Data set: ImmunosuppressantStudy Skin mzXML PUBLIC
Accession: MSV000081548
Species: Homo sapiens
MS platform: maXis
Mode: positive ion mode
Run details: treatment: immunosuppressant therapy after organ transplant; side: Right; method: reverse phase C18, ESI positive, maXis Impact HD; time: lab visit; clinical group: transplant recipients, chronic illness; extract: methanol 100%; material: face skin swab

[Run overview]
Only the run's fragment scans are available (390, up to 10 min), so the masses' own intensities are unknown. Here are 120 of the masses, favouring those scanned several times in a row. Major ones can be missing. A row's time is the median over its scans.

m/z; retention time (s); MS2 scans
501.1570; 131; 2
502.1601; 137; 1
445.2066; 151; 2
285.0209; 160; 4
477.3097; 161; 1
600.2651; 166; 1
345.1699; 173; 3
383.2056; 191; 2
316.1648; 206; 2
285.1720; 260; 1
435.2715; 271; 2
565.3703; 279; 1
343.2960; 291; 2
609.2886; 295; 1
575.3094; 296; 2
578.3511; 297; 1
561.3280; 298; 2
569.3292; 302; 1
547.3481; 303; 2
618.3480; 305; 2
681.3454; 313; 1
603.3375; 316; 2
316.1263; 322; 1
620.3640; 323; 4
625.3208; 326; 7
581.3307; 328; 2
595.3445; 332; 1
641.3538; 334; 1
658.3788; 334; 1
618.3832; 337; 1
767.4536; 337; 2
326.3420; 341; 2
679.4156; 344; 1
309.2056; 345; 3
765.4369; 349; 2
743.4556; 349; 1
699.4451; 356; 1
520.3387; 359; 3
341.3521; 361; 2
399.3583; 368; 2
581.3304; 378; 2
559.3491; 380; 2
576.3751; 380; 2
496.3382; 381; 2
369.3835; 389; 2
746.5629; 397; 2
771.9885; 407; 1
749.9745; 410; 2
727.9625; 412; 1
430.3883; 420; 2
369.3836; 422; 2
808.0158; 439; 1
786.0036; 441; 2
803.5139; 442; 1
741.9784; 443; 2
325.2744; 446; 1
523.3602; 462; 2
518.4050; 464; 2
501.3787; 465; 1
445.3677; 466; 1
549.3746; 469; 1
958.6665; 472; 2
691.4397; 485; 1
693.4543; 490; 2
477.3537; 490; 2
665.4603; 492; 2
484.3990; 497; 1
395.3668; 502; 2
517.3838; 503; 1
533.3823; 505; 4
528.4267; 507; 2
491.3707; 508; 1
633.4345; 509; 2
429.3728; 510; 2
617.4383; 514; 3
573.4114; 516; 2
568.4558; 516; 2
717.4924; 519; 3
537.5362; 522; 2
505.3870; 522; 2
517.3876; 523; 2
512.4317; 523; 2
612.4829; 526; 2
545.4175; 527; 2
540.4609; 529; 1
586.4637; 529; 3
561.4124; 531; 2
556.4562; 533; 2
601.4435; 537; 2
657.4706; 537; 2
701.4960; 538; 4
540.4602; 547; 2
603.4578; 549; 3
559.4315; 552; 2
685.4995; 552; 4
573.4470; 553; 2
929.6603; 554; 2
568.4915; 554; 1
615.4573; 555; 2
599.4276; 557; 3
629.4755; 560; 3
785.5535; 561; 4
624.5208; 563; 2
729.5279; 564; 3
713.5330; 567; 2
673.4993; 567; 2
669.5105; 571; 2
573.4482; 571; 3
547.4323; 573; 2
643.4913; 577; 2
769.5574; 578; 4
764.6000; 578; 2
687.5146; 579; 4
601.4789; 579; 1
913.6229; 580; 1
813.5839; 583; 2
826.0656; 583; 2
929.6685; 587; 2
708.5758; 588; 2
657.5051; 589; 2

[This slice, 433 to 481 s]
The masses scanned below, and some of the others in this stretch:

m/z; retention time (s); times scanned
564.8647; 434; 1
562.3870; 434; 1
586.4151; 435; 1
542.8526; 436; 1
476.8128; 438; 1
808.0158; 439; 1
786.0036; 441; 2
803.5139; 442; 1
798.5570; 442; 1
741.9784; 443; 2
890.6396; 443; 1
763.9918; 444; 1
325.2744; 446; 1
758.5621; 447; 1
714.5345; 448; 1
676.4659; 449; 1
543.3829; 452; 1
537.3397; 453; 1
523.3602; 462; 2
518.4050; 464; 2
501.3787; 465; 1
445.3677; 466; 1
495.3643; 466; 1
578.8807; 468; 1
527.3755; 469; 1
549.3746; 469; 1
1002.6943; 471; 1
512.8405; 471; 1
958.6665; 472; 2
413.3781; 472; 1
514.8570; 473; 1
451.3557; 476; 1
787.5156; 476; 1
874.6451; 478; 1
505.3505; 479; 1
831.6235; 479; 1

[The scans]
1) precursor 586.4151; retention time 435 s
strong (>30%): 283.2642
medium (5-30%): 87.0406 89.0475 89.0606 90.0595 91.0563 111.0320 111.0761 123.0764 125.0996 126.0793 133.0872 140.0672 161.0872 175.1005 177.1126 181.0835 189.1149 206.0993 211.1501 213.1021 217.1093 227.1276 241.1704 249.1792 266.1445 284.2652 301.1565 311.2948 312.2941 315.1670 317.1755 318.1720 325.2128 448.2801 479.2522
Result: Tentative composition C28H60NO11+. This spectrum alone may not be enough to confirm it. (p = 0.63).
Ranked candidates for C28H56O11 [M+NH4]+:
  CCCCCCCCCC(=O)OCCOCCOCCOCCOCCOCCOCCOCCOCCO, p=39%
  something else, p=61%
Peaks:
  89.0606: C4H9O2+
  177.1126: C8H17O4+
  189.1149: C12H15NO+•
  217.1093: C13H15NO2+•
  227.1276: C12H19O4+
  283.2642: C18H35O2+
  311.2948: C20H39O2+
  317.1755: C19H25O4+
  318.1720: C18H24NO4+

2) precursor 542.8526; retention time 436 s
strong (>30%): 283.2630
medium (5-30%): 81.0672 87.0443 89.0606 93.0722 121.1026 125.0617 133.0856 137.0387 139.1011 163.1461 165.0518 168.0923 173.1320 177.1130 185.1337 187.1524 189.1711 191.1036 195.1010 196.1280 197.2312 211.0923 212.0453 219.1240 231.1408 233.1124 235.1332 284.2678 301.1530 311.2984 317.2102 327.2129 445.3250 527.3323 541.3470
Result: Low-mass fragments fit 173.1320 C13H17+, 89.0606 C4H9O2+, 87.0443 C4H7O2+. No confident formula. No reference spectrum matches.

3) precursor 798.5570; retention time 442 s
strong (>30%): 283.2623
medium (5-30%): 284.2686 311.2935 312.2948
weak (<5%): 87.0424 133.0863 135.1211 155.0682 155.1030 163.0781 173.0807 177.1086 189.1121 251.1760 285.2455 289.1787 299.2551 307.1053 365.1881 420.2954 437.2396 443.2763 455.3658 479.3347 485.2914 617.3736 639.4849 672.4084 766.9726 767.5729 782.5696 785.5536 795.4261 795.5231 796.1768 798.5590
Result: Tentative composition C40H80NO14+. (p = 0.55).
Peaks:
  283.2623: C18H35O2+
  311.2935: C20H39O2+
  798.5590: precursor

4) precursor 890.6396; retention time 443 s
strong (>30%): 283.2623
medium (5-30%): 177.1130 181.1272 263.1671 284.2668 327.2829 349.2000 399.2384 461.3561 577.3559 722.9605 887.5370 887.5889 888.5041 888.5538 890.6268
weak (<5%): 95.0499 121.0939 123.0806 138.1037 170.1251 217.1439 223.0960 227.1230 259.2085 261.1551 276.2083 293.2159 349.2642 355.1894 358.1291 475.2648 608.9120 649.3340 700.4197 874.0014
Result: [M+NH4]+ of C44H88O16; a weak lead is CCCCCCCCCCCCCCCC(=O)OCCOCCOCCOCCOCCOCCOCCOCCOCCOCCOCCOCCOCCOCCO or something close to it. A better scan would help confirm this. (p = 0.69).
Peaks:
  95.0499: C6H7O+
  123.0806: C8H11O+
  177.1130: C8H17O4+
  217.1439: C11H21O4+
  223.0960: C12H15O4+
  283.2623: C18H35O2+
  349.2000: C20H29O5+
  355.1894: C22H27O4+
  358.1291: C19H20NO6+
  399.2384: C21H35O7+

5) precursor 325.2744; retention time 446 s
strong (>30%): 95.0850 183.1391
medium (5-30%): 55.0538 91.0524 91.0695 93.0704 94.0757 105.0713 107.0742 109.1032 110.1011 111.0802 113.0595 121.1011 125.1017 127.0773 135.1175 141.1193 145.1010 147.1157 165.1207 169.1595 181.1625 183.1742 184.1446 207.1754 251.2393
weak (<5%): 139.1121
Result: Tentative composition C20H37O3+. (p = 0.79).
Peaks:
  55.0538: C4H7+
  93.0704: C7H9+
  95.0850: C7H11+
  111.0802: C7H11O+
  113.0595: C6H9O2+
  121.1011: C9H13+
  135.1175: C10H15+
  139.1121: C9H15O+
  145.1010: C11H13+
  169.1595: C11H21O+
  183.1391: C11H19O2+
  183.1742: C12H23O+
  207.1754: C14H23O+

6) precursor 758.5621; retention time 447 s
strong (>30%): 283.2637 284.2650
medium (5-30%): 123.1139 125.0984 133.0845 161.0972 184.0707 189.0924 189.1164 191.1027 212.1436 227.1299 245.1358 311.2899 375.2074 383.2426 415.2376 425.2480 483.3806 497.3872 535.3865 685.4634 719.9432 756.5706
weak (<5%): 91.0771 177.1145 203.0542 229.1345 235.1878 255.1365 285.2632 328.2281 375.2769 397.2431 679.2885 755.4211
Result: [M+NH4]+ of C38H76O13; a weak lead is CCCCCCCCCCCCCCCC(=O)OCCOCCOCCOCCOCCOCCOCCOCCOCCOCCOCCO or something close to it. A better scan would help confirm this. (p = 0.59).
Peaks:
  161.0972: C11H13O+
  203.0542: C8H11O6+
  212.1436: C15H18N+
  255.1365: C17H19O2+
  283.2637: C18H35O2+
  328.2281: C21H30NO2+
  383.2426: C21H35O6+
  397.2431: C18H37O9+

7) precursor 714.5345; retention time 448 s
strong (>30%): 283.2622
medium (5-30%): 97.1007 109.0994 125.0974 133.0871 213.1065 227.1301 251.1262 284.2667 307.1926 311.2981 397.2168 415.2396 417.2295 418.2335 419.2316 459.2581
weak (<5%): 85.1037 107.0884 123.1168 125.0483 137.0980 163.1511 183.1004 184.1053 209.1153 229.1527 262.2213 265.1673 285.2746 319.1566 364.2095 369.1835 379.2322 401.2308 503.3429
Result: [M+NH4]+ of C36H72O12; a weak lead is CCCCCCCCCCCCCCCC(=O)OCCOCCOCCOCCOCCOCCOCCOCCOCCOCCO or something close to it. A better scan would help confirm this. (p = 0.69).
Peaks:
  97.1007: C7H13+
  227.1301: C15H17NO+•
  283.2622: C18H35O2+
  379.2322: C18H35O8+

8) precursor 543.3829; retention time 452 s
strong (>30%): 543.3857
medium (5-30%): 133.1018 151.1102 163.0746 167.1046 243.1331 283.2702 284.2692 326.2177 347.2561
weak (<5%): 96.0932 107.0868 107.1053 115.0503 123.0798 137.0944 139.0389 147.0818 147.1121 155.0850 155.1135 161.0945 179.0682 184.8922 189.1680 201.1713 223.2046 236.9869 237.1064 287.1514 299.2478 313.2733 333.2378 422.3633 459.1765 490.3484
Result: Tentative composition C29H55N2O5S+. This spectrum alone may not be enough to confirm it. (p = 0.55).
Peaks:
  115.0503: C4H7N2O2+
  123.0798: C8H11O+
  133.1018: C10H13+
  139.0389: C7H7O3+
  147.1121: C6H15N2O2+
  155.0850: C12H11+
  163.0746: C10H11O2+
  189.1680: C11H25S+
  223.2046: C15H27O+
  237.1064: C12H17N2OS+
  243.1331: C11H19N2O4+
  287.1514: C17H21NO3+•
  313.2733: C19H37O3+
  333.2378: C16H33N2O5+
  422.3633: C26H48NO3+
  543.3857: precursor

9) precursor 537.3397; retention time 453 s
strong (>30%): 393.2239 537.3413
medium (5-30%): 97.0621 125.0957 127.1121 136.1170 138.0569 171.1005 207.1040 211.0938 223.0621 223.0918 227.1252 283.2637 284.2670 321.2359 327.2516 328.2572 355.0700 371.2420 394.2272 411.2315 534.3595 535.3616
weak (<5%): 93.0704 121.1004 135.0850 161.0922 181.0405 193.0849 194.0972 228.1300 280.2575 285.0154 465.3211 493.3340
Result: Tentative composition C28H50NaO8+. (p = 0.53).
Peaks:
  93.0704: C7H9+
  97.0621: C4H10NaO+
  121.1004: C9H13+
  125.0957: C8H13O+
  127.1121: C8H15O+
  171.1005: C9H15O3+
  211.0938: C9H16NaO4+
  227.1252: C10H20NaO4+
  283.2637: C18H35O2+
  393.2239: C20H34NaO6+
  537.3413: precursor

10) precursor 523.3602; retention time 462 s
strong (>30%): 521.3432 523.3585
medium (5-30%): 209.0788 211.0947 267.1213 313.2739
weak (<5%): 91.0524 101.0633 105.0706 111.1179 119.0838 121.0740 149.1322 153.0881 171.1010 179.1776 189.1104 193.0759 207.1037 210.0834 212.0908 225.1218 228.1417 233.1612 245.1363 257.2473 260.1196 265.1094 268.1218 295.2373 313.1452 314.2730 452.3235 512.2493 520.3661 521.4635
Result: Tentative composition C28H52NaO7+.

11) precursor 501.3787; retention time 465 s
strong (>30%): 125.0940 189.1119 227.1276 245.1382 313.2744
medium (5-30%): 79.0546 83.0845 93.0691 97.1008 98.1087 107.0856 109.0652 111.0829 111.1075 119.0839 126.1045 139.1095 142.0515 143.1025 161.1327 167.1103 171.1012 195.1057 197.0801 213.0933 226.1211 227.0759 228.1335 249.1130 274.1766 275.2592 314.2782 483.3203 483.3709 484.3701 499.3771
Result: Tentative composition C28H53O7+.
Peaks:
  79.0546: C6H7+
  83.0845: C6H11+
  93.0691: C7H9+
  97.1008: C7H13+
  107.0856: C8H11+
  109.0652: C7H9O+
  161.1327: C12H17+
  171.1012: C9H15O3+
  189.1119: C9H17O4+
  197.0801: C10H13O4+
  227.1276: C12H19O4+
  245.1382: C12H21O5+
  249.1130: C14H17O4+
  275.2592: C16H35O3+
  313.2744: C19H37O3+
  483.3709: C28H51O6+ loss of H2O

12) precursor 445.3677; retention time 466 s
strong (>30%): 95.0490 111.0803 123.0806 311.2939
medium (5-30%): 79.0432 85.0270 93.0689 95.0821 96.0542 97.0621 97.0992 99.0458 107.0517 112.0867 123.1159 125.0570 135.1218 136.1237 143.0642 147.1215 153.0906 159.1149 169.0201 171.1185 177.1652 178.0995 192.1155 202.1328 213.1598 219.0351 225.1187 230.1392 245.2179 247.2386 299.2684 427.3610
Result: Ion formula C29H49O3+; adduct and structure open.

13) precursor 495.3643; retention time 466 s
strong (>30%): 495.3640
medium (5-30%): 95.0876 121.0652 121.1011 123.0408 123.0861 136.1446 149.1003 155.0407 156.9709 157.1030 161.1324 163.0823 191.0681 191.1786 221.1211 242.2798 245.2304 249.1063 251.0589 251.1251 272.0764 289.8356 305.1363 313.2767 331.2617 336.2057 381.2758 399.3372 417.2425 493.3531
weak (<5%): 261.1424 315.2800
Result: Ion formula C27H52NaO6+; adduct and structure open. Another ion of the same compound would help confirm this.

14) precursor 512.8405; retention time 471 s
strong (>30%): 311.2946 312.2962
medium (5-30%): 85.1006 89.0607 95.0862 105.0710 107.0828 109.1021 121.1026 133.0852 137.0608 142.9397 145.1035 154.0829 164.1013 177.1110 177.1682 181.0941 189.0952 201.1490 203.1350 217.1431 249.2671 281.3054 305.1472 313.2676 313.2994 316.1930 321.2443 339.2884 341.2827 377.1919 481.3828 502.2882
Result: Low-mass fragments fit 137.0608 C8H9O2+, 109.1021 C8H13+, 95.0862 C7H11+, 89.0607 C4H9O2+, 85.1006 C6H13+. No confident formula. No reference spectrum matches.

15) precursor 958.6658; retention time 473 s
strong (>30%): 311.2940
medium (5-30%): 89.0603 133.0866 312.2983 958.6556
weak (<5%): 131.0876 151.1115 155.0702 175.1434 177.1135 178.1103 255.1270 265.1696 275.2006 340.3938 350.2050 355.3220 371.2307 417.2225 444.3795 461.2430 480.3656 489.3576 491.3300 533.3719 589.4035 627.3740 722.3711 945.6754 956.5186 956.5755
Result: Low-mass fragments fit 133.0866 C6H13O3+, 89.0603 C4H9O2+. No confident formula. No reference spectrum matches.

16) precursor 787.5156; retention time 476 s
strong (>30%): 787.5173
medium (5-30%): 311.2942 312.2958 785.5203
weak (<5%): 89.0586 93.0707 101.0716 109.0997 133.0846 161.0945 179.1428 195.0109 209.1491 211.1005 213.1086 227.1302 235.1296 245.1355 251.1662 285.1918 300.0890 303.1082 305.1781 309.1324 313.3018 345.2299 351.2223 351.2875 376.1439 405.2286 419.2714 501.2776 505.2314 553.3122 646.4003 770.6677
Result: Low-mass fragments fit 101.0716 C4H9N2O+, 93.0707 C7H9+. No confident formula. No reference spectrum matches.

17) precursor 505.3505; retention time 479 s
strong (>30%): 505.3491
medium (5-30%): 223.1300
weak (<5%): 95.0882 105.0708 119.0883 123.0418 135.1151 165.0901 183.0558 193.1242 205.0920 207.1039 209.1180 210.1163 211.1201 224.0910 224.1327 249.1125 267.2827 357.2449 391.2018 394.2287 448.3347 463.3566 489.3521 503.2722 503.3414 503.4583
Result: Tentative composition C28H50NaO6+. A better scan would help confirm this.

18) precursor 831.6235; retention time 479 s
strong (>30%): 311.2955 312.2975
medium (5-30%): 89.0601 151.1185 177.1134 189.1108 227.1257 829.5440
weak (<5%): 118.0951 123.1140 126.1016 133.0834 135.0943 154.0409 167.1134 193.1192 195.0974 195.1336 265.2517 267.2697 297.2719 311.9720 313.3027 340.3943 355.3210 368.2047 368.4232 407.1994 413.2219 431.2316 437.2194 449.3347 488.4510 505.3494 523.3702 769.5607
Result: Tentative composition C42H88NO14+. What was isolated is the M+1 isotope of that ion. (p = 0.59)

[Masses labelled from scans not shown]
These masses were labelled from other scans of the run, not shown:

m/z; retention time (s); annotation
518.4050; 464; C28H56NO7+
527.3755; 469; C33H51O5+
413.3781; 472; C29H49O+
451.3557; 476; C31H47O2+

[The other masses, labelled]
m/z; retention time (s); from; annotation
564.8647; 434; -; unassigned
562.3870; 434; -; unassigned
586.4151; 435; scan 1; tentatively C28H60NO11+
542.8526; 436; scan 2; unassigned
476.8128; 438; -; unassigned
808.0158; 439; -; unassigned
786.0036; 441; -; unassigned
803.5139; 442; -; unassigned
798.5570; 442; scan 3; tentatively C40H80NO14+
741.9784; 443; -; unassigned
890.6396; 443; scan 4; tentatively CCCCCCCCCCCCCCCC(=O)OCCOCCOCCOCCOCCOCCOCCOCCOCCOCCOCCOCCOCCOCCO or an isomer, C44H88O16 [M+NH4]+, usually a lab contaminant
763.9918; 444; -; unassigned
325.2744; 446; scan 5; tentatively C20H37O3+
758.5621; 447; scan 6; tentatively CCCCCCCCCCCCCCCC(=O)OCCOCCOCCOCCOCCOCCOCCOCCOCCOCCOCCO or an isomer, C38H76O13 [M+NH4]+, usually a lab contaminant
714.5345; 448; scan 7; tentatively CCCCCCCCCCCCCCCC(=O)OCCOCCOCCOCCOCCOCCOCCOCCOCCOCCO or an isomer, C36H72O12 [M+NH4]+, usually a lab contaminant
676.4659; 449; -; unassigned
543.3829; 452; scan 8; tentatively C29H55N2O5S+
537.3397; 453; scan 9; tentatively C28H50NaO8+
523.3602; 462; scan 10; tentatively C28H52NaO7+
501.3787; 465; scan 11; tentatively C28H53O7+
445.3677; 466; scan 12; probably C29H49O3+
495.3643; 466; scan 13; probably C27H52NaO6+
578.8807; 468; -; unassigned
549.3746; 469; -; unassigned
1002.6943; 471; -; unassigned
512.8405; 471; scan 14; unassigned
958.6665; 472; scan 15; unassigned
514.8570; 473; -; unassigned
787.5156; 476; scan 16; unassigned
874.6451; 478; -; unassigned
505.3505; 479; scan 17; tentatively C28H50NaO6+
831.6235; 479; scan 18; perhaps an isotope peak of C42H88NO14+